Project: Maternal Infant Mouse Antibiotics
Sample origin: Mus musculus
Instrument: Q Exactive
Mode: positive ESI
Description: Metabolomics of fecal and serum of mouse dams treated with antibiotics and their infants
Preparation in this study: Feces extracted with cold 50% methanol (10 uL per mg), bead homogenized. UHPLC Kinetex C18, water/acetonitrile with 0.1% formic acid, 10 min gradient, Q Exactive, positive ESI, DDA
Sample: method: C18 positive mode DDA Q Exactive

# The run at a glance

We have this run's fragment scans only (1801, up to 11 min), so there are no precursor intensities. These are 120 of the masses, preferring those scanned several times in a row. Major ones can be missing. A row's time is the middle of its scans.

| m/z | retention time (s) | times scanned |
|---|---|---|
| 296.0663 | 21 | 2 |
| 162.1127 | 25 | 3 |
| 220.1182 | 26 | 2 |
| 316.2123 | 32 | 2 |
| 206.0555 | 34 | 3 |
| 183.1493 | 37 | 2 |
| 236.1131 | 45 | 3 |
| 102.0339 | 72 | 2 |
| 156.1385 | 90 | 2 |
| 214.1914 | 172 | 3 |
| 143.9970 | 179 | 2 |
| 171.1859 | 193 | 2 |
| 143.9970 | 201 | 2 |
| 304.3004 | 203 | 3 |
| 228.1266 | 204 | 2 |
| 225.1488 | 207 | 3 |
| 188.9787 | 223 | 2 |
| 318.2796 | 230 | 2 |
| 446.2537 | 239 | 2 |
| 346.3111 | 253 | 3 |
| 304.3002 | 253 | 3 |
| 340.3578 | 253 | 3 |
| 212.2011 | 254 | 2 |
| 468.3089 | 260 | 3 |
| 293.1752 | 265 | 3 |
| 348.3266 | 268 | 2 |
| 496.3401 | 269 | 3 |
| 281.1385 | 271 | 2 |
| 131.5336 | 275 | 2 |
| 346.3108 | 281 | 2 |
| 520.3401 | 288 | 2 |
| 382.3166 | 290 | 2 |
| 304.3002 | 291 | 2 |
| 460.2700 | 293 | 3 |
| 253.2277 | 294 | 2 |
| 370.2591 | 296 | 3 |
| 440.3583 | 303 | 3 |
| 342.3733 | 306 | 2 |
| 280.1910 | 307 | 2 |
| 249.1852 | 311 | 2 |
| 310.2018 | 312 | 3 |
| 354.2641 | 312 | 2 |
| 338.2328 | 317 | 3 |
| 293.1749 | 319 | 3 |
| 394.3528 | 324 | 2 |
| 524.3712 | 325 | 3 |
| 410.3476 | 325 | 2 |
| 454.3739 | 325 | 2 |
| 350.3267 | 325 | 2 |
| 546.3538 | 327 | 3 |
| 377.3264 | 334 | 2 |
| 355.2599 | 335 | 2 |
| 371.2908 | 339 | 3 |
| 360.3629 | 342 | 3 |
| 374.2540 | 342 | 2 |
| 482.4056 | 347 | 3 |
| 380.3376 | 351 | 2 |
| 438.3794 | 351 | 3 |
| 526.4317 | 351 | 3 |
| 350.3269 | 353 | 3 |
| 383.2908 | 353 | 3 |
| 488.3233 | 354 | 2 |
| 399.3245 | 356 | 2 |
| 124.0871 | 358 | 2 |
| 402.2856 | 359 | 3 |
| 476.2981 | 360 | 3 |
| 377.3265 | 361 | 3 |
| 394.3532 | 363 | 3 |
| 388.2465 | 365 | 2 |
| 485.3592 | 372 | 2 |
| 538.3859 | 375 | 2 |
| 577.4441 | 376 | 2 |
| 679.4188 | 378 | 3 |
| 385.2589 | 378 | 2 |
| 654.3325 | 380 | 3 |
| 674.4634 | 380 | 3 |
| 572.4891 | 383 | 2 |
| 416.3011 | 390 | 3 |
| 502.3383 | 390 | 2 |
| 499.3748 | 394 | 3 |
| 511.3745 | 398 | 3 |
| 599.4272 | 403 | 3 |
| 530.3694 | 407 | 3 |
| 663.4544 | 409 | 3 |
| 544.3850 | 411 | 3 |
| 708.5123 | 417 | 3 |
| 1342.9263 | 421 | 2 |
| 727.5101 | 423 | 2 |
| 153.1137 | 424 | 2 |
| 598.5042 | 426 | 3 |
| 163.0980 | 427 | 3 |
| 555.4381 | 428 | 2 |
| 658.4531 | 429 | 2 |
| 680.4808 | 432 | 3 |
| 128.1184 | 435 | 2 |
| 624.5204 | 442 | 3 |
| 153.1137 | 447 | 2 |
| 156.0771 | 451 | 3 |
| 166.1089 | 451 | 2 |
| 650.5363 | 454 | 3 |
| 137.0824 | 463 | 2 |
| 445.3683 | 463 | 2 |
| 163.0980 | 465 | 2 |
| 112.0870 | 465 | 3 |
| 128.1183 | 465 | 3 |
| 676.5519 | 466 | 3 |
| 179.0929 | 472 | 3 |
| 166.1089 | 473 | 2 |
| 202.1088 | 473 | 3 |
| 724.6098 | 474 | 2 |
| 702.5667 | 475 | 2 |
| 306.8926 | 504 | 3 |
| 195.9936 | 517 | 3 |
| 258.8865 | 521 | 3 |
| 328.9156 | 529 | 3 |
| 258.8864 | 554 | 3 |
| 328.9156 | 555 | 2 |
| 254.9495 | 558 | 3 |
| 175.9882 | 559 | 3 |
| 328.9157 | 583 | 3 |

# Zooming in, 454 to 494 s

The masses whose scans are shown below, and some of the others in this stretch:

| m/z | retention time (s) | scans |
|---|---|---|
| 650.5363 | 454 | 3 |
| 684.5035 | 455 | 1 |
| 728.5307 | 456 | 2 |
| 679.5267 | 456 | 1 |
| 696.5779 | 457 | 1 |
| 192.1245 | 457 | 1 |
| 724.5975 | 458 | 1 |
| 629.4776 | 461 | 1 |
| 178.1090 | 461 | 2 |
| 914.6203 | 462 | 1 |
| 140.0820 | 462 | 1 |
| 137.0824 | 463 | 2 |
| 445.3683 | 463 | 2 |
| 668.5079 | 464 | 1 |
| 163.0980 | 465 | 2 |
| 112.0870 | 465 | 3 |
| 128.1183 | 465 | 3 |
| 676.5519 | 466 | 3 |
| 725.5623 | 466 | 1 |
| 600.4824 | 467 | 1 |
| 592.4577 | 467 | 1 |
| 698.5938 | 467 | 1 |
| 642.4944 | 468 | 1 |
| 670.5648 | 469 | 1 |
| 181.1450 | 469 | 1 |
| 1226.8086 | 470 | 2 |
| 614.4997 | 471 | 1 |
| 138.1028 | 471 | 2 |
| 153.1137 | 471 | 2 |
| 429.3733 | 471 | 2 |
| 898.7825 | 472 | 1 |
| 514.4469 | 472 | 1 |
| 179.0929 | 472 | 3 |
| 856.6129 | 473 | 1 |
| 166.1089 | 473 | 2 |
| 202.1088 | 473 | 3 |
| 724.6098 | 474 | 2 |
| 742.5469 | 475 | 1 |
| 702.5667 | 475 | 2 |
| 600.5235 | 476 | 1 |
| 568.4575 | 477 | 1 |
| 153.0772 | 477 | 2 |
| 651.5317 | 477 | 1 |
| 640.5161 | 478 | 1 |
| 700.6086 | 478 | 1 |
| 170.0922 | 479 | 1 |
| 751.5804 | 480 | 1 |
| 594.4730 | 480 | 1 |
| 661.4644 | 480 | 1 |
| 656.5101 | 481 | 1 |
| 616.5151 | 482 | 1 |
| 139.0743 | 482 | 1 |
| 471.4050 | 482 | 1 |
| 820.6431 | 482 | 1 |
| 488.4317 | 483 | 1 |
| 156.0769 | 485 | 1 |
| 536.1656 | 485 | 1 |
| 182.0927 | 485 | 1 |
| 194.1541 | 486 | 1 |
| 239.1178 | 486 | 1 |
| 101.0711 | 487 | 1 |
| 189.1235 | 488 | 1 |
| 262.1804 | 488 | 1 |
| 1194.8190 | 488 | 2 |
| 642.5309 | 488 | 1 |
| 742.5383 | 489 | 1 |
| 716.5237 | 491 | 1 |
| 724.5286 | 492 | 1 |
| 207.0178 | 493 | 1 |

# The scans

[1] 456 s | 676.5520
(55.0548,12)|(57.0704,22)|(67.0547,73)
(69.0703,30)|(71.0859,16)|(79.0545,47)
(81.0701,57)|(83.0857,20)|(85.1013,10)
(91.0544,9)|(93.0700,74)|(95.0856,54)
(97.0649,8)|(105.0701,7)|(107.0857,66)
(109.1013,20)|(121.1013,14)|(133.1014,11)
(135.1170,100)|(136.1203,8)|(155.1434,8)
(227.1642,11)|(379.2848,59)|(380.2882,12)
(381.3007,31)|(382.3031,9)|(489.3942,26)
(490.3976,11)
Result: Level 3: TG 38:4 | C41H70O6 | [M+NH4]+. Only the total of carbons and double bonds is known.
Peaks:
m/z 55.0548 C4H7+
m/z 57.0704 C4H9+
m/z 67.0547 C5H7+
m/z 69.0703 C5H9+
m/z 71.0859 C5H11+
m/z 79.0545 C6H7+
m/z 81.0701 C6H9+
m/z 83.0857 C6H11+
m/z 85.1013 C6H13+
m/z 91.0544 C7H7+
m/z 93.0700 C7H9+
m/z 95.0856 C7H11+
m/z 97.0649 C6H9O+
m/z 105.0701 C8H9+
m/z 107.0857 C8H11+
m/z 109.1013 C8H13+
m/z 121.1013 C9H13+
m/z 133.1014 C10H13+
m/z 135.1170 C10H15+
m/z 155.1434 C10H19O+
m/z 227.1642 C13H23O3+
m/z 379.2848 C23H39O4+
m/z 381.3007 C23H41O4+
m/z 489.3942 C31H53O4+

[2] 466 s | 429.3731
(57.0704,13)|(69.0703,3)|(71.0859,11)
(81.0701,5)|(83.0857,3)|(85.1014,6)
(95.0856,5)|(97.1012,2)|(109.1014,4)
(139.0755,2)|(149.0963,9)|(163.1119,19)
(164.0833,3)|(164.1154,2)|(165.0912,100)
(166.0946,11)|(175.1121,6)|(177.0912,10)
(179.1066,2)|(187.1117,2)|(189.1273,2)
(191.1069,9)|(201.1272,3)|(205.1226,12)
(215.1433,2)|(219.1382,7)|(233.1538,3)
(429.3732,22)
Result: Composition C29H49O2+; not identified further. Likely class: Prenol lipids.
Peaks:
m/z 57.0704 C4H9+
m/z 71.0859 C5H11+
m/z 81.0701 C6H9+
m/z 85.1014 C6H13+
m/z 95.0856 C7H11+
m/z 149.0963 C10H13O+
m/z 163.1119 C11H15O+
m/z 165.0912 C10H13O2+
m/z 175.1121 C12H15O+
m/z 177.0912 C11H13O2+
m/z 191.1069 C12H15O2+
m/z 205.1226 C13H17O2+
m/z 219.1382 C14H19O2+
m/z 429.3732 C29H49O2+ (precursor)

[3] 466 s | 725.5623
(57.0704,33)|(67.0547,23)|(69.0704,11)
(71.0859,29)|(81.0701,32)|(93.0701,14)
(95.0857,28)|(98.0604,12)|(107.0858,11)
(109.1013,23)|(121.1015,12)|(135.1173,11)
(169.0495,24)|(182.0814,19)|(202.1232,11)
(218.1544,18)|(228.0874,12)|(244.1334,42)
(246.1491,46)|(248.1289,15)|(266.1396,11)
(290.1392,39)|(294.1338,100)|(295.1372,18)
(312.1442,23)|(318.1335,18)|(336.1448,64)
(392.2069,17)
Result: Low-mass fragments fit 135.1173 C10H15+, 121.1015 C9H13+, 109.1013 C8H13+, 107.0858 C8H11+, 98.0604 C5H8NO+, 95.0857 C7H11+, 93.0701 C7H9+, 81.0701 C6H9+, 71.0859 C5H11+, 69.0704 C5H9+, 67.0547 C5H7+, 57.0704 C4H9+. Ranked ion formulas (unconfirmed): C41H78N2O6P+ 0.10. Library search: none.

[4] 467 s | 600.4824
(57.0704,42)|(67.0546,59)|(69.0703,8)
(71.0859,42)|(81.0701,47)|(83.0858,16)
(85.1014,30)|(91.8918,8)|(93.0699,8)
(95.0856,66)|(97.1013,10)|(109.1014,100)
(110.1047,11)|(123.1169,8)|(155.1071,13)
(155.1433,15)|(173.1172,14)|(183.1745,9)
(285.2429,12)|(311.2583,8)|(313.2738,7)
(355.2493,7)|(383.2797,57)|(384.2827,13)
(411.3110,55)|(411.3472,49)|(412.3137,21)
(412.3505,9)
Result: Tentative composition C34H66NO7+.
Peaks:
m/z 57.0704 C4H9+
m/z 67.0546 C5H7+
m/z 69.0703 C5H9+
m/z 71.0859 C5H11+
m/z 81.0701 C6H9+
m/z 83.0858 C6H11+
m/z 85.1014 C6H13+
m/z 93.0699 C7H9+
m/z 95.0856 C7H11+
m/z 97.1013 C7H13+
m/z 109.1014 C8H13+
m/z 123.1169 C9H15+
m/z 155.1071 C9H15O2+
m/z 155.1433 C10H19O+
m/z 173.1172 C9H17O3+
m/z 183.1745 C12H23O+
m/z 285.2429 C17H33O3+
m/z 311.2583 C19H35O3+
m/z 313.2738 C19H37O3+
m/z 355.2493 C20H35O5+
m/z 383.2797 C22H39O5+
m/z 411.3110 C24H43O5+
m/z 411.3472 C25H47O4+

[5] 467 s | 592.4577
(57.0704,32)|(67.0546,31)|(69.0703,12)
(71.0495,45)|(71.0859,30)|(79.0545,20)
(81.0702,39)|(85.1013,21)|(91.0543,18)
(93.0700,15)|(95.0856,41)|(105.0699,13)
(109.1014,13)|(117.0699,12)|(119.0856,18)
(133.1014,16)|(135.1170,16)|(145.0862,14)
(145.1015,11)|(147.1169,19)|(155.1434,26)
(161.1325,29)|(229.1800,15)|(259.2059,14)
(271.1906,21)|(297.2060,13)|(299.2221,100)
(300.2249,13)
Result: Tentative composition C35H62NO6+.
Peaks:
m/z 57.0704 C4H9+
m/z 67.0546 C5H7+
m/z 69.0703 C5H9+
m/z 71.0495 C4H7O+
m/z 71.0859 C5H11+
m/z 79.0545 C6H7+
m/z 81.0702 C6H9+
m/z 85.1013 C6H13+
m/z 91.0543 C7H7+
m/z 93.0700 C7H9+
m/z 95.0856 C7H11+
m/z 105.0699 C8H9+
m/z 109.1014 C8H13+
m/z 117.0699 C9H9+
m/z 119.0856 C9H11+
m/z 133.1014 C10H13+
m/z 135.1170 C10H15+
m/z 145.0862 C7H13O3+
m/z 145.1015 C11H13+
m/z 147.1169 C11H15+
m/z 155.1434 C10H19O+
m/z 161.1325 C12H17+
m/z 229.1800 C13H25O3+
m/z 259.2059 C18H27O+
m/z 271.1906 C15H27O4+
m/z 297.2060 C17H29O4+
m/z 299.2221 C17H31O4+

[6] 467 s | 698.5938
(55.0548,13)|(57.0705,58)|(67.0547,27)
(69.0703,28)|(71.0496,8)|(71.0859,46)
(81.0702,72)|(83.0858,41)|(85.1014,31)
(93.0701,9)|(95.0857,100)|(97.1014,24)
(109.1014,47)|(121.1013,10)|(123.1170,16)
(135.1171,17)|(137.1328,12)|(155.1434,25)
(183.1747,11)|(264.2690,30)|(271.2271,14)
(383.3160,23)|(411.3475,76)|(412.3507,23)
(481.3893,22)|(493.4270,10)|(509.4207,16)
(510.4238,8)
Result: Tentative composition C41H80NO7+.
Peaks:
m/z 55.0548 C4H7+
m/z 57.0705 C4H9+
m/z 67.0547 C5H7+
m/z 69.0703 C5H9+
m/z 71.0496 C4H7O+
m/z 71.0859 C5H11+
m/z 81.0702 C6H9+
m/z 83.0858 C6H11+
m/z 85.1014 C6H13+
m/z 93.0701 C7H9+
m/z 95.0857 C7H11+
m/z 97.1014 C7H13+
m/z 109.1014 C8H13+
m/z 121.1013 C9H13+
m/z 123.1170 C9H15+
m/z 135.1171 C10H15+
m/z 137.1328 C10H17+
m/z 155.1434 C10H19O+
m/z 183.1747 C12H23O+
m/z 264.2690 C18H34N+
m/z 271.2271 C16H31O3+
m/z 383.3160 C23H43O4+
m/z 411.3475 C25H47O4+
m/z 481.3893 C29H53O5+
m/z 493.4270 C31H57O4+
m/z 509.4207 C31H57O5+

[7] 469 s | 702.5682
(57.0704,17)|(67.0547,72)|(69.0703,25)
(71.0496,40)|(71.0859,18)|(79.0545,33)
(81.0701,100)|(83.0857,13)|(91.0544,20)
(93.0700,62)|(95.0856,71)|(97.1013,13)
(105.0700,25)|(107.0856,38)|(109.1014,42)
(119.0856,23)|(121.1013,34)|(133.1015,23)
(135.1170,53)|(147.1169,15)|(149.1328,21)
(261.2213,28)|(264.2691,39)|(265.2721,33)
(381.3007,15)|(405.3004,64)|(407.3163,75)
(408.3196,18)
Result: Tentative composition C43H76NO6+.
Peaks:
m/z 57.0704 C4H9+
m/z 67.0547 C5H7+
m/z 69.0703 C5H9+
m/z 71.0496 C4H7O+
m/z 71.0859 C5H11+
m/z 79.0545 C6H7+
m/z 81.0701 C6H9+
m/z 83.0857 C6H11+
m/z 91.0544 C7H7+
m/z 93.0700 C7H9+
m/z 95.0856 C7H11+
m/z 97.1013 C7H13+
m/z 105.0700 C8H9+
m/z 107.0856 C8H11+
m/z 109.1014 C8H13+
m/z 119.0856 C9H11+
m/z 121.1013 C9H13+
m/z 133.1015 C10H13+
m/z 135.1170 C10H15+
m/z 147.1169 C11H15+
m/z 149.1328 C11H17+
m/z 261.2213 C18H29O+
m/z 264.2691 C18H34N+
m/z 381.3007 C23H41O4+
m/z 405.3004 C25H41O4+
m/z 407.3163 C25H43O4+

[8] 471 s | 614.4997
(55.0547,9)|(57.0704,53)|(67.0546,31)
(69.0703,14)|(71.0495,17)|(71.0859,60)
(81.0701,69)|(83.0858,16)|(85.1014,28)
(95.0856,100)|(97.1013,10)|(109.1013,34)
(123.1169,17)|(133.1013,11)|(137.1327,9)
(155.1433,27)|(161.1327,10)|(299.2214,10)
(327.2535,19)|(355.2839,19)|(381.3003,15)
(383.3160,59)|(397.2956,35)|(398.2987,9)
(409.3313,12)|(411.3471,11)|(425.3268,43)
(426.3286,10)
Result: Composition C35H68NO7+; not identified further.
Peaks:
m/z 55.0547 C4H7+
m/z 57.0704 C4H9+
m/z 67.0546 C5H7+
m/z 69.0703 C5H9+
m/z 71.0495 C4H7O+
m/z 71.0859 C5H11+
m/z 81.0701 C6H9+
m/z 83.0858 C6H11+
m/z 85.1014 C6H13+
m/z 95.0856 C7H11+
m/z 97.1013 C7H13+
m/z 109.1013 C8H13+
m/z 123.1169 C9H15+
m/z 133.1013 C10H13+
m/z 137.1327 C10H17+
m/z 155.1433 C10H19O+
m/z 161.1327 C12H17+
m/z 299.2214 C17H31O4+
m/z 327.2535 C19H35O4+
m/z 355.2839 C21H39O4+
m/z 381.3003 C23H41O4+
m/z 383.3160 C23H43O4+
m/z 397.2956 C23H41O5+
m/z 409.3313 C25H45O4+
m/z 411.3471 C25H47O4+
m/z 425.3268 C25H45O5+

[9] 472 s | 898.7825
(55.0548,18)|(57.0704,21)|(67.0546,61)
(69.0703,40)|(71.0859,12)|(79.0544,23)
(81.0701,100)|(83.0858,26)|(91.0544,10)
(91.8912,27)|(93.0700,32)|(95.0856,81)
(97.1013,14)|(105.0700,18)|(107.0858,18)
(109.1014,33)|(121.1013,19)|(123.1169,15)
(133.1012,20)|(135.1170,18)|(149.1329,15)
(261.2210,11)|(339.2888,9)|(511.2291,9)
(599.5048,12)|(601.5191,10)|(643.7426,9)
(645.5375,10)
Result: Ion C57H104NO6+, likely [M+NH4]+ of C57H100O6; structure open. Likely class: Glycerolipids.
Peaks:
m/z 55.0548 C4H7+
m/z 57.0704 C4H9+
m/z 67.0546 C5H7+
m/z 69.0703 C5H9+
m/z 71.0859 C5H11+
m/z 79.0544 C6H7+
m/z 81.0701 C6H9+
m/z 83.0858 C6H11+
m/z 91.0544 C7H7+
m/z 93.0700 C7H9+
m/z 95.0856 C7H11+
m/z 97.1013 C7H13+
m/z 105.0700 C8H9+
m/z 107.0858 C8H11+
m/z 109.1014 C8H13+
m/z 121.1013 C9H13+
m/z 123.1169 C9H15+
m/z 133.1012 C10H13+
m/z 135.1170 C10H15+
m/z 149.1329 C11H17+
m/z 261.2210 C18H29O+
m/z 339.2888 C21H39O3+
m/z 599.5048 C39H67O4+
m/z 601.5191 C39H69O4+

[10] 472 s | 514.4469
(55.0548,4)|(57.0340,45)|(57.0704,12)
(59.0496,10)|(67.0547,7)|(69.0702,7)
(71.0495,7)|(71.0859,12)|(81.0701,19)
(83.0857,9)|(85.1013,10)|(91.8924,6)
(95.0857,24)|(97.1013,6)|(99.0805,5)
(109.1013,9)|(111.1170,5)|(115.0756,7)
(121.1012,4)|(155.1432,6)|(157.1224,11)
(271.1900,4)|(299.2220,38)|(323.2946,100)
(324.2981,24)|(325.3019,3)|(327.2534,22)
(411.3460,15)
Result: Level 4: C30H60NO5+.
Peaks:
m/z 55.0548 C4H7+
m/z 57.0340 C3H5O+
m/z 57.0704 C4H9+
m/z 59.0496 C3H7O+
m/z 67.0547 C5H7+
m/z 69.0702 C5H9+
m/z 71.0495 C4H7O+
m/z 71.0859 C5H11+
m/z 81.0701 C6H9+
m/z 83.0857 C6H11+
m/z 85.1013 C6H13+
m/z 95.0857 C7H11+
m/z 97.1013 C7H13+
m/z 99.0805 C6H11O+
m/z 109.1013 C8H13+
m/z 111.1170 C8H15+
m/z 115.0756 C6H11O2+
m/z 121.1012 C9H13+
m/z 155.1432 C10H19O+
m/z 157.1224 C9H17O2+
m/z 299.2220 C17H31O4+
m/z 323.2946 C21H39O2+
m/z 327.2534 C19H35O4+
m/z 411.3460 C25H47O4+

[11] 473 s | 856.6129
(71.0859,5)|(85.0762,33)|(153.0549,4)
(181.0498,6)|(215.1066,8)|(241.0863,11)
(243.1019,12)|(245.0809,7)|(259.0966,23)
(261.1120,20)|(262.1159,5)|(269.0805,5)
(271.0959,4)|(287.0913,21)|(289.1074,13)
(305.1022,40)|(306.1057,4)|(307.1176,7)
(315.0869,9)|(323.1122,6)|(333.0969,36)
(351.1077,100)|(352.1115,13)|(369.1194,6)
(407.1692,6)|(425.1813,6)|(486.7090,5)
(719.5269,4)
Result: Low-mass fragments fit 85.0762 C4H9N2+, 71.0859 C5H11+. No confident formula. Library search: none.

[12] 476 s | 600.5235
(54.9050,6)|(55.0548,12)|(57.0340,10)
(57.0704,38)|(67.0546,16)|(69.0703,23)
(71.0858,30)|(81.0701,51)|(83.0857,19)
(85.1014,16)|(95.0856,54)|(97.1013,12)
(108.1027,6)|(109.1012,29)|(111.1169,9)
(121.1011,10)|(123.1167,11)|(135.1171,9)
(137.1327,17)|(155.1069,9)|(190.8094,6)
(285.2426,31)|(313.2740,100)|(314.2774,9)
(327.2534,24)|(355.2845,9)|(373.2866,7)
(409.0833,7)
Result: Ion C35H70NO6+, likely [M+NH4]+ of C35H66O6; structure open.
Peaks:
m/z 55.0548 C4H7+
m/z 57.0340 C3H5O+
m/z 57.0704 C4H9+
m/z 67.0546 C5H7+
m/z 69.0703 C5H9+
m/z 71.0858 C5H11+
m/z 81.0701 C6H9+
m/z 83.0857 C6H11+
m/z 85.1014 C6H13+
m/z 95.0856 C7H11+
m/z 97.1013 C7H13+
m/z 109.1012 C8H13+
m/z 111.1169 C8H15+
m/z 121.1011 C9H13+
m/z 123.1167 C9H15+
m/z 135.1171 C10H15+
m/z 137.1327 C10H17+
m/z 155.1069 C9H15O2+
m/z 285.2426 C17H33O3+
m/z 313.2740 C19H37O3+
m/z 327.2534 C19H35O4+
m/z 355.2845 C21H39O4+

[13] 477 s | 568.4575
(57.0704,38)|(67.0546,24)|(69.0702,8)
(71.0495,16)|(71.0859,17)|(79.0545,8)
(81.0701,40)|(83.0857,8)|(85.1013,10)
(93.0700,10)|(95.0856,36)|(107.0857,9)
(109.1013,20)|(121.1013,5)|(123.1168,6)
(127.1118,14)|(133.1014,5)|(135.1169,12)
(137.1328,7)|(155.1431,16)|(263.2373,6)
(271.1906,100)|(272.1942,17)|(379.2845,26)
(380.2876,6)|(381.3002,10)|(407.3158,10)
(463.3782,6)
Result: [M+NH4]+ of TG 30:2, C33H58O6 (rule-based lipid annotation).
Peaks:
m/z 57.0704 C4H9+
m/z 67.0546 C5H7+
m/z 69.0702 C5H9+
m/z 71.0495 C4H7O+
m/z 71.0859 C5H11+
m/z 79.0545 C6H7+
m/z 81.0701 C6H9+
m/z 83.0857 C6H11+
m/z 85.1013 C6H13+
m/z 93.0700 C7H9+
m/z 95.0856 C7H11+
m/z 107.0857 C8H11+
m/z 109.1013 C8H13+
m/z 121.1013 C9H13+
m/z 123.1168 C9H15+
m/z 127.1118 C8H15O+
m/z 133.1014 C10H13+
m/z 135.1169 C10H15+
m/z 137.1328 C10H17+
m/z 155.1431 C10H19O+
m/z 263.2373 C18H31O+
m/z 271.1906 C15H27O4+
m/z 379.2845 C23H39O4+
m/z 381.3002 C23H41O4+
m/z 407.3158 C25H43O4+
m/z 463.3782 C29H51O4+

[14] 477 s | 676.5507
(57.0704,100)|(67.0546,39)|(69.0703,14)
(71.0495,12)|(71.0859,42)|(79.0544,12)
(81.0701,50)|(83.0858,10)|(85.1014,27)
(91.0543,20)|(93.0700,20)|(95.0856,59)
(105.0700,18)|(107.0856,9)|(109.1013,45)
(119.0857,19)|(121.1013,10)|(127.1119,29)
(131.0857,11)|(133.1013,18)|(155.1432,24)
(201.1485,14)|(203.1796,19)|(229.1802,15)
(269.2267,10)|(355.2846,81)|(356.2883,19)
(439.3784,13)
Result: Ion C41H74NO6+, likely [M+NH4]+ of C41H70O6; structure open. Likely class: Glycerolipids.
Peaks:
m/z 57.0704 C4H9+
m/z 67.0546 C5H7+
m/z 69.0703 C5H9+
m/z 71.0495 C4H7O+
m/z 71.0859 C5H11+
m/z 79.0544 C6H7+
m/z 81.0701 C6H9+
m/z 83.0858 C6H11+
m/z 85.1014 C6H13+
m/z 91.0543 C7H7+
m/z 93.0700 C7H9+
m/z 95.0856 C7H11+
m/z 105.0700 C8H9+
m/z 107.0856 C8H11+
m/z 109.1013 C8H13+
m/z 119.0857 C9H11+
m/z 121.1013 C9H13+
m/z 127.1119 C8H15O+
m/z 131.0857 C10H11+
m/z 133.1013 C10H13+
m/z 155.1432 C10H19O+
m/z 201.1485 C11H21O3+
m/z 203.1796 C15H23+
m/z 229.1802 C13H25O3+
m/z 269.2267 C20H29+
m/z 355.2846 C21H39O4+
m/z 439.3784 C27H51O4+

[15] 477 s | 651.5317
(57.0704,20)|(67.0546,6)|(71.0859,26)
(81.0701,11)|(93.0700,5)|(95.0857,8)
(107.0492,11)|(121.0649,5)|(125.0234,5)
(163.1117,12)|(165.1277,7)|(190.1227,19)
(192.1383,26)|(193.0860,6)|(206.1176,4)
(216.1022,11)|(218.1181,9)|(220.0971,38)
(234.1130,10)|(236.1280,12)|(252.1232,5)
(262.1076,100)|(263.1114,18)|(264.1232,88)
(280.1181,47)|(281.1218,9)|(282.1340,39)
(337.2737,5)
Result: Ranked ion formulas (unconfirmed): C38H71N2O6+ 0.57. Assuming C38H71N2O6+: fragments: 337.2737 C21H37O3+, 282.1340 C14H20NO5+, 280.1181 C14H18NO5+, 264.1232 C14H18NO4+, 262.1076 C14H16NO4+, 252.1232 C13H18NO4+, 236.1280 C13H18NO3+, 234.1130 C13H16NO3+, 220.0971 C12H14NO3+, 218.1181 C13H16NO2+, 216.1022 C13H14NO2+, 206.1176 C12H16NO2+, 193.0860 C11H13O3+, 192.1383 C12H18NO+, 190.1227 C12H16NO+, 165.1277 C11H17O+, 163.1117 C11H15O+, 125.0234 C6H5O3+, 121.0649 C8H9O+, 107.0492 C7H7O+, 95.0857 C7H11+, 93.0700 C7H9+, 81.0701 C6H9+, 71.0859 C5H11+, 67.0546 C5H7+, 57.0704 C4H9+. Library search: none.

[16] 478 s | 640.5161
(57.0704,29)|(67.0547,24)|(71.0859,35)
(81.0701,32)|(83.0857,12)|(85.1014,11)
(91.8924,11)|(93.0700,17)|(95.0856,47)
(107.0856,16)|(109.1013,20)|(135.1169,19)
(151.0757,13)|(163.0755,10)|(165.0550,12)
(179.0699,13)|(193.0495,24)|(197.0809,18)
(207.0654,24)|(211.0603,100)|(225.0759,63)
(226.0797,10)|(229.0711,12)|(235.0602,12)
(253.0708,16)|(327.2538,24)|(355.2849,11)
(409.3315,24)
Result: [M+NH4]+ of C37H66O7; a weak lead is Bullatacin, CCCCCCCCCCC(O)C1CCC(C2CCC(C(O)CCCCCCCCCCC(O)CC3=CC(C)OC3=O)O2)O1 or something close to it.
Peaks:
m/z 57.0704 C4H9+
m/z 67.0547 C5H7+
m/z 71.0859 C5H11+
m/z 81.0701 C6H9+
m/z 83.0857 C6H11+
m/z 85.1014 C6H13+
m/z 93.0700 C7H9+
m/z 95.0856 C7H11+
m/z 107.0856 C8H11+
m/z 109.1013 C8H13+
m/z 135.1169 C10H15+
m/z 151.0757 C9H11O2+
m/z 163.0755 C10H11O2+
m/z 165.0550 C9H9O3+
m/z 179.0699 C10H11O3+
m/z 193.0495 C10H9O4+
m/z 197.0809 C10H13O4+
m/z 207.0654 C11H11O4+
m/z 211.0603 C10H11O5+
m/z 225.0759 C11H13O5+
m/z 229.0711 C10H13O6+
m/z 235.0602 C12H11O5+
m/z 253.0708 C12H13O6+
m/z 327.2538 C19H35O4+
m/z 355.2849 C21H39O4+
m/z 409.3315 C25H45O4+
Possible structures for C37H66O7 [M+NH4]+ (probability):
Bullatacin, CCCCCCCCCCC(O)C1CCC(C2CCC(C(O)CCCCCCCCCCC(O)CC3=CC(C)OC3=O)O2)O1: 34%
Bullatacinone, CCCCCCCCCCC(O)C1CCC(C2CCC(C(O)CCCCCCCCCCC3CC(CC(C)=O)C(=O)O3)O2)O1: 15%
CCCCCCCCCCCCC(O)C1CCC(C2CCC(C(O)CCCCC(O)CCCCCC3=CC(C)OC3=O)O2)O1: 5%
CCCCCCCCCCCCCCC(O)C1CCC(C2CCC(CC(O)CCCCCC(O)CC3=CC(C)OC3=O)O2)O1: 4%
not listed: 42%

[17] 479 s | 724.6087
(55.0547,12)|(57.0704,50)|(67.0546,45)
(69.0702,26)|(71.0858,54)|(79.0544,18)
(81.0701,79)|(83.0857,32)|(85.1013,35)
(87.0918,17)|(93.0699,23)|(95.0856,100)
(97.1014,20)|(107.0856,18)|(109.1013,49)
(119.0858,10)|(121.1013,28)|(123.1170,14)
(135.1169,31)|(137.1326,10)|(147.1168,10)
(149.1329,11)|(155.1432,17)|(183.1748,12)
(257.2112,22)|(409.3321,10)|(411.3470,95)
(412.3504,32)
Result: Tentative composition C43H82NO7+.
Peaks:
m/z 55.0547 C4H7+
m/z 57.0704 C4H9+
m/z 67.0546 C5H7+
m/z 69.0702 C5H9+
m/z 71.0858 C5H11+
m/z 79.0544 C6H7+
m/z 81.0701 C6H9+
m/z 83.0857 C6H11+
m/z 85.1013 C6H13+
m/z 93.0699 C7H9+
m/z 95.0856 C7H11+
m/z 97.1014 C7H13+
m/z 107.0856 C8H11+
m/z 109.1013 C8H13+
m/z 119.0858 C9H11+
m/z 121.1013 C9H13+
m/z 123.1170 C9H15+
m/z 135.1169 C10H15+
m/z 137.1326 C10H17+
m/z 147.1168 C11H15+
m/z 149.1329 C11H17+
m/z 155.1432 C10H19O+
m/z 183.1748 C12H23O+
m/z 257.2112 C15H29O3+
m/z 409.3321 C25H45O4+
m/z 411.3470 C25H47O4+

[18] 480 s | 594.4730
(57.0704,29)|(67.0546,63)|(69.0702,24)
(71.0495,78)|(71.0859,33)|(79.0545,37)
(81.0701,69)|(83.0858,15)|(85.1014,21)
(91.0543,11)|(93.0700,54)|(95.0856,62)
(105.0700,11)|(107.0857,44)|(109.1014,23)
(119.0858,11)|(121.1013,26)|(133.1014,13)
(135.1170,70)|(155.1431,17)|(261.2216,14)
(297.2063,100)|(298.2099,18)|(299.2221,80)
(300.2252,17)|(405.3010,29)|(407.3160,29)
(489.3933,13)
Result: Level 3: TG 32:3 | C35H60O6 | [M+NH4]+.
Peaks:
m/z 57.0704 C4H9+
m/z 67.0546 C5H7+
m/z 69.0702 C5H9+
m/z 71.0495 C4H7O+
m/z 71.0859 C5H11+
m/z 79.0545 C6H7+
m/z 81.0701 C6H9+
m/z 83.0858 C6H11+
m/z 85.1014 C6H13+
m/z 91.0543 C7H7+
m/z 93.0700 C7H9+
m/z 95.0856 C7H11+
m/z 105.0700 C8H9+
m/z 107.0857 C8H11+
m/z 109.1014 C8H13+
m/z 119.0858 C9H11+
m/z 121.1013 C9H13+
m/z 133.1014 C10H13+
m/z 135.1170 C10H15+
m/z 155.1431 C10H19O+
m/z 261.2216 C18H29O+
m/z 297.2063 C17H29O4+
m/z 299.2221 C17H31O4+
m/z 405.3010 C25H41O4+
m/z 407.3160 C25H43O4+
m/z 489.3933 C31H53O4+

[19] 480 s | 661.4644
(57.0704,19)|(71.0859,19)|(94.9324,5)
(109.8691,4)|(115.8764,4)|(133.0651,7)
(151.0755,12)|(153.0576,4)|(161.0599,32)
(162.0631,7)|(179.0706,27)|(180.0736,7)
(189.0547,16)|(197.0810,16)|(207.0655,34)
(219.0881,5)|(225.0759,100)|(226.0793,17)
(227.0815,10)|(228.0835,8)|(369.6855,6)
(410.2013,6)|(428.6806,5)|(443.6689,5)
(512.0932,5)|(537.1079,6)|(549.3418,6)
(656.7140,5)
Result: Low-mass fragments fit 71.0859 C5H11+, 57.0704 C4H9+. No confident formula. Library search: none.

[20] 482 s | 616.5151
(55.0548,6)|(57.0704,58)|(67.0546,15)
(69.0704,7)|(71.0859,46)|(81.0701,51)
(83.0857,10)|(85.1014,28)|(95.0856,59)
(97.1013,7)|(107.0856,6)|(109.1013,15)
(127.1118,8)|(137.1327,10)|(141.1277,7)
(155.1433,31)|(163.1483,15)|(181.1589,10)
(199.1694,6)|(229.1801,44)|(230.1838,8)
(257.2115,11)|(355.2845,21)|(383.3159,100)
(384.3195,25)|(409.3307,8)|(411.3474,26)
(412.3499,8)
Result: Composition C35H70NO7+; not identified further.
Peaks:
m/z 55.0548 C4H7+
m/z 57.0704 C4H9+
m/z 67.0546 C5H7+
m/z 69.0704 C5H9+
m/z 71.0859 C5H11+
m/z 81.0701 C6H9+
m/z 83.0857 C6H11+
m/z 85.1014 C6H13+
m/z 95.0856 C7H11+
m/z 97.1013 C7H13+
m/z 107.0856 C8H11+
m/z 109.1013 C8H13+
m/z 127.1118 C8H15O+
m/z 137.1327 C10H17+
m/z 141.1277 C9H17O+
m/z 155.1433 C10H19O+
m/z 163.1483 C12H19+
m/z 181.1589 C12H21O+
m/z 199.1694 C12H23O2+
m/z 229.1801 C13H25O3+
m/z 257.2115 C15H29O3+
m/z 355.2845 C21H39O4+
m/z 383.3159 C23H43O4+
m/z 411.3474 C25H47O4+

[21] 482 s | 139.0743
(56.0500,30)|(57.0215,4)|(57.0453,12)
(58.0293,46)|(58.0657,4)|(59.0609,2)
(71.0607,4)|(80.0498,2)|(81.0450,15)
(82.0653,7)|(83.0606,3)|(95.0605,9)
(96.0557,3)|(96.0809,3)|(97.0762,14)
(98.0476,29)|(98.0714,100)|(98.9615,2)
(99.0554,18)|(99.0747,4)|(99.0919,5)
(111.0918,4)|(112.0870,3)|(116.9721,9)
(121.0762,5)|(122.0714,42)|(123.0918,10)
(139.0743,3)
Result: Low-mass fragments fit 122.0714 C6H8N3+, 99.0554 C4H7N2O+, 98.0714 C4H8N3+, 97.0762 C5H9N2+, 95.0605 C5H7N2+, 82.0653 C5H8N+, 81.0450 C4H5N2+. No confident formula. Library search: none.

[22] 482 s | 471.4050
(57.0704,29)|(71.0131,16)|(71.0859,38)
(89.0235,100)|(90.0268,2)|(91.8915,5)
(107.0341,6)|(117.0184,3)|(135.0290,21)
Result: Composition C28H55O5+; not identified further.
Peaks:
m/z 57.0704 C4H9+
m/z 71.0131 C3H3O2+
m/z 71.0859 C5H11+
m/z 89.0235 C3H5O3+
m/z 107.0341 C3H7O4+
m/z 135.0290 C4H7O5+

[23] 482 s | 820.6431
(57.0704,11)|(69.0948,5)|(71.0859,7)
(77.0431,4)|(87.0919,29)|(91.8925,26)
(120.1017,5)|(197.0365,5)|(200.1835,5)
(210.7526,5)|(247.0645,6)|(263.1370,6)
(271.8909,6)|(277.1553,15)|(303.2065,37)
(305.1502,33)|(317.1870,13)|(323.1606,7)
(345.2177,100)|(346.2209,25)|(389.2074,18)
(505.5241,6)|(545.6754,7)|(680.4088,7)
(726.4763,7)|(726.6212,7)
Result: Tentative composition C45H91NO9P+.

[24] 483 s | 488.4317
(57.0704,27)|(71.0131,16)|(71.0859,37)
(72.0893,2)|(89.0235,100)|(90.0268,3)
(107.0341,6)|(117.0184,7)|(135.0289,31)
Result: Ion C28H58NO5+, likely [M+NH4]+ of C28H54O5; structure open.
Peaks:
m/z 57.0704 C4H9+
m/z 71.0131 C3H3O2+
m/z 71.0859 C5H11+
m/z 89.0235 C3H5O3+
m/z 107.0341 C3H7O4+
m/z 117.0184 C4H5O4+
m/z 135.0289 C4H7O5+

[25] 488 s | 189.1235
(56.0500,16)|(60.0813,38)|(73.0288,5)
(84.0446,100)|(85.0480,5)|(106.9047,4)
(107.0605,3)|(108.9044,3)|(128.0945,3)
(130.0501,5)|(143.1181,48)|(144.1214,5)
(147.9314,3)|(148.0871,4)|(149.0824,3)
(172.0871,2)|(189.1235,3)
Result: Ion C8H17N2O3+, likely [M+H]+ of C8H16N2O3; structure open. Likely class: Carboxylic acids and derivatives.
Peaks:
m/z 56.0500 C3H6N+
m/z 60.0813 C3H10N+
m/z 73.0288 C3H5O2+
m/z 84.0446 C4H6NO+
m/z 130.0501 C5H8NO3+
m/z 143.1181 C7H15N2O+
m/z 189.1235 C8H17N2O3+ (precursor)
Possible structures for C8H16N2O3 [M+H]+ (probability):
CC(C)NC(=O)CCC(N)C(=O)O: 25%
2-amino-5-oxo-5-(propylamino)pentanoic acid, CCCNC(=O)CCC(N)C(=O)O: 12%
DIBOA tetrahexose, C[N+](C)(C)C(CCC(N)=O)C(=O)[O-]: 6%
not listed: 57%

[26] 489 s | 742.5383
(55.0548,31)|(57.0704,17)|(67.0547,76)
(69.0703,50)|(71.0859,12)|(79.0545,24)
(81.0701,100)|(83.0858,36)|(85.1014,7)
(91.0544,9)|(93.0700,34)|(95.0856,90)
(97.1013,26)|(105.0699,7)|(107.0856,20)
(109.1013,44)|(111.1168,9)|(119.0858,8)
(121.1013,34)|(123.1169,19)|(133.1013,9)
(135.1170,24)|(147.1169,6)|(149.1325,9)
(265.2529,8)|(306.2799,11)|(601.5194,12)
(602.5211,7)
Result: Composition C41H77NO8P+; not identified further. Likely class: Glycerophospholipids.
Peaks:
m/z 55.0548 C4H7+
m/z 57.0704 C4H9+
m/z 67.0547 C5H7+
m/z 69.0703 C5H9+
m/z 71.0859 C5H11+
m/z 79.0545 C6H7+
m/z 81.0701 C6H9+
m/z 83.0858 C6H11+
m/z 85.1014 C6H13+
m/z 91.0544 C7H7+
m/z 93.0700 C7H9+
m/z 95.0856 C7H11+
m/z 97.1013 C7H13+
m/z 105.0699 C8H9+
m/z 107.0856 C8H11+
m/z 109.1013 C8H13+
m/z 111.1168 C8H15+
m/z 119.0858 C9H11+
m/z 121.1013 C9H13+
m/z 123.1169 C9H15+
m/z 133.1013 C10H13+
m/z 135.1170 C10H15+
m/z 147.1169 C11H15+
m/z 149.1325 C11H17+
m/z 265.2529 C18H33O+
m/z 306.2799 C20H36NO+
m/z 601.5194 C39H69O4+

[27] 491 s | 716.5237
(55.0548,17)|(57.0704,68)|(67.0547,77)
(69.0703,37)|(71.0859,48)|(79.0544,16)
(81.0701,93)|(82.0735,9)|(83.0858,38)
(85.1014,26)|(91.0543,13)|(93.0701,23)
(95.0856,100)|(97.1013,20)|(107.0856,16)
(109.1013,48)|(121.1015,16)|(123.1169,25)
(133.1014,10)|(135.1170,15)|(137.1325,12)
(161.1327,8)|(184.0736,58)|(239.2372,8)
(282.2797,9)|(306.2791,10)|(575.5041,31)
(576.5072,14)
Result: Composition C39H75NO8P+; not identified further. Likely class: Glycerophospholipids.
Peaks:
m/z 55.0548 C4H7+
m/z 57.0704 C4H9+
m/z 67.0547 C5H7+
m/z 69.0703 C5H9+
m/z 71.0859 C5H11+
m/z 79.0544 C6H7+
m/z 81.0701 C6H9+
m/z 83.0858 C6H11+
m/z 85.1014 C6H13+
m/z 91.0543 C7H7+
m/z 93.0701 C7H9+
m/z 95.0856 C7H11+
m/z 97.1013 C7H13+
m/z 107.0856 C8H11+
m/z 109.1013 C8H13+
m/z 121.1015 C9H13+
m/z 123.1169 C9H15+
m/z 133.1014 C10H13+
m/z 135.1170 C10H15+
m/z 137.1325 C10H17+
m/z 161.1327 C12H17+
m/z 184.0736 C5H15NO4P+
m/z 239.2372 C16H31O+
m/z 282.2797 C18H36NO+
m/z 306.2791 C20H36NO+
m/z 575.5041 C37H67O4+

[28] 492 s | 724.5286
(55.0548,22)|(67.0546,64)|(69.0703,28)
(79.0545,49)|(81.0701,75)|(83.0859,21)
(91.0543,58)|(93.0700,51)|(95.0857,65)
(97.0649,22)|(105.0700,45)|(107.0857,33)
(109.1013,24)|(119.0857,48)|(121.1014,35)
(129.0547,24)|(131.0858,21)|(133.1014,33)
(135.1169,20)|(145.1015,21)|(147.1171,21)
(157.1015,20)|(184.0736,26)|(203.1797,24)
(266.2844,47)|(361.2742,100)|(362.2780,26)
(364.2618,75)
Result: Composition C41H75NO7P+; not identified further. Likely class: Glycerophospholipids.
Peaks:
m/z 55.0548 C4H7+
m/z 67.0546 C5H7+
m/z 69.0703 C5H9+
m/z 79.0545 C6H7+
m/z 81.0701 C6H9+
m/z 83.0859 C6H11+
m/z 91.0543 C7H7+
m/z 93.0700 C7H9+
m/z 95.0857 C7H11+
m/z 97.0649 C6H9O+
m/z 105.0700 C8H9+
m/z 107.0857 C8H11+
m/z 109.1013 C8H13+
m/z 119.0857 C9H11+
m/z 121.1014 C9H13+
m/z 129.0547 C6H9O3+
m/z 131.0858 C10H11+
m/z 133.1014 C10H13+
m/z 135.1169 C10H15+
m/z 145.1015 C11H13+
m/z 147.1171 C11H15+
m/z 157.1015 C12H13+
m/z 184.0736 C5H15NO4P+
m/z 203.1797 C15H23+
m/z 266.2844 C18H36N+
m/z 361.2742 C23H37O3+
m/z 364.2618 C18H39NO4P+

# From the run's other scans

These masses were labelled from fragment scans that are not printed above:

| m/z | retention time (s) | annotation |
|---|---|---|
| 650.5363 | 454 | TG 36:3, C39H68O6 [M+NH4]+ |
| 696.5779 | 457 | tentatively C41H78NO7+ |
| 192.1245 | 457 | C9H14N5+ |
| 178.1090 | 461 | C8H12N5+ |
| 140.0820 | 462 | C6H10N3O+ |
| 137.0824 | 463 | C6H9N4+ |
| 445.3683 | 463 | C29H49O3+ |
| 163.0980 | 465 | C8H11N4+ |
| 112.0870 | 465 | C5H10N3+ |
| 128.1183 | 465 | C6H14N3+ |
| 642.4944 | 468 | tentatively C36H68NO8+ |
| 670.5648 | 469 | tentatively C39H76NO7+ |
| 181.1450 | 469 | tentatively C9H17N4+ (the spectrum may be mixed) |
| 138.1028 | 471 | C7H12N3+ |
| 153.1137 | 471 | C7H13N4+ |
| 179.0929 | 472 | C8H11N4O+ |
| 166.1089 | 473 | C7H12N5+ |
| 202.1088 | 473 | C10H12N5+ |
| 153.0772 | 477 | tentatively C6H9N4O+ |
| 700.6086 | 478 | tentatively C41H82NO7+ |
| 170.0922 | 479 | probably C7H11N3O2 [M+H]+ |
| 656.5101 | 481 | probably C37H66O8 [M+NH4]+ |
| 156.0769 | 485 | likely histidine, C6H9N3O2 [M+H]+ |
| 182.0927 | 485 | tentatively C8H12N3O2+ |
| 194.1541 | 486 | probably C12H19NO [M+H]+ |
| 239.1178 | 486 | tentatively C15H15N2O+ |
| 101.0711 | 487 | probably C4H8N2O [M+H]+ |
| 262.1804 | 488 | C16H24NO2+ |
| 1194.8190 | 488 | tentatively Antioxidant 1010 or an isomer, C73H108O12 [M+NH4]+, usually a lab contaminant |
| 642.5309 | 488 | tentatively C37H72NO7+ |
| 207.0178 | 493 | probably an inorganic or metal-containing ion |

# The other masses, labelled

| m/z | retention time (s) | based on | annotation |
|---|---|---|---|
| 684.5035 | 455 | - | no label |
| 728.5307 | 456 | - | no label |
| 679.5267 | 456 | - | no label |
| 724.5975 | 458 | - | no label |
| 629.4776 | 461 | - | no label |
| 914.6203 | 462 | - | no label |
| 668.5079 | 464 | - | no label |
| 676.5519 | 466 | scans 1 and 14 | TG 38:4, C41H70O6 [M+NH4]+ |
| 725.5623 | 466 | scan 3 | no label |
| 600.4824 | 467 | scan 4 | tentatively C34H66NO7+ |
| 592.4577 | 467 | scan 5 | tentatively C35H62NO6+ |
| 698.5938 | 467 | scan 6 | tentatively C41H80NO7+ |
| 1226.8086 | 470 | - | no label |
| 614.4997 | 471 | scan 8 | C35H68NO7+ |
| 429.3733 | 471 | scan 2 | C29H49O2+ |
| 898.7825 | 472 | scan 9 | probably C57H100O6 [M+NH4]+ |
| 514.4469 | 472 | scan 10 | C30H60NO5+ |
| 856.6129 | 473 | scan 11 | no label |
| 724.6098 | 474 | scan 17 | tentatively C43H82NO7+ |
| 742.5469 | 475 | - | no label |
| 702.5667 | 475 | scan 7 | tentatively C43H76NO6+ |
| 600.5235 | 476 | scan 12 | probably C35H66O6 [M+NH4]+ |
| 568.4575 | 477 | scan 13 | TG 30:2, C33H58O6 [M+NH4]+ |
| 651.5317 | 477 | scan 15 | no label |
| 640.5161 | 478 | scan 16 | tentatively Bullatacin or an isomer, C37H66O7 [M+NH4]+ |
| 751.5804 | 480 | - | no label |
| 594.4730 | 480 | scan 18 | TG 32:3, C35H60O6 [M+NH4]+ |
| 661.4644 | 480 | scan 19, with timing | probably [M+Na]+ of the molecule that gives 656.5101 (C37H66O8) |
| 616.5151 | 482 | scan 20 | C35H70NO7+ |
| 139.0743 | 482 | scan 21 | no label |
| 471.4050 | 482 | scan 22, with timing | probably [M+H]+ of the molecule that gives 488.4317 (C28H54O5) |
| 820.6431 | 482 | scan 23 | tentatively C45H91NO9P+ |
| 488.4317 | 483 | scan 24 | probably C28H54O5 [M+NH4]+ |
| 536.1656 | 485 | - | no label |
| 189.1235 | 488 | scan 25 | probably C8H16N2O3 [M+H]+ |
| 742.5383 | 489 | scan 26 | C41H77NO8P+ |
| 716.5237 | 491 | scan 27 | C39H75NO8P+ |
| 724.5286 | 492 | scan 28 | C41H75NO7P+ |

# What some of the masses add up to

- At 481 s, 2 masses probably come from one molecule, C37H66O8: 656.5101 [M+NH4]+ and 661.4644 [M+Na]+.
- At 483 s, 2 masses probably come from one molecule, C28H54O5: 488.4317 [M+NH4]+ and 471.4050 [M+H]+.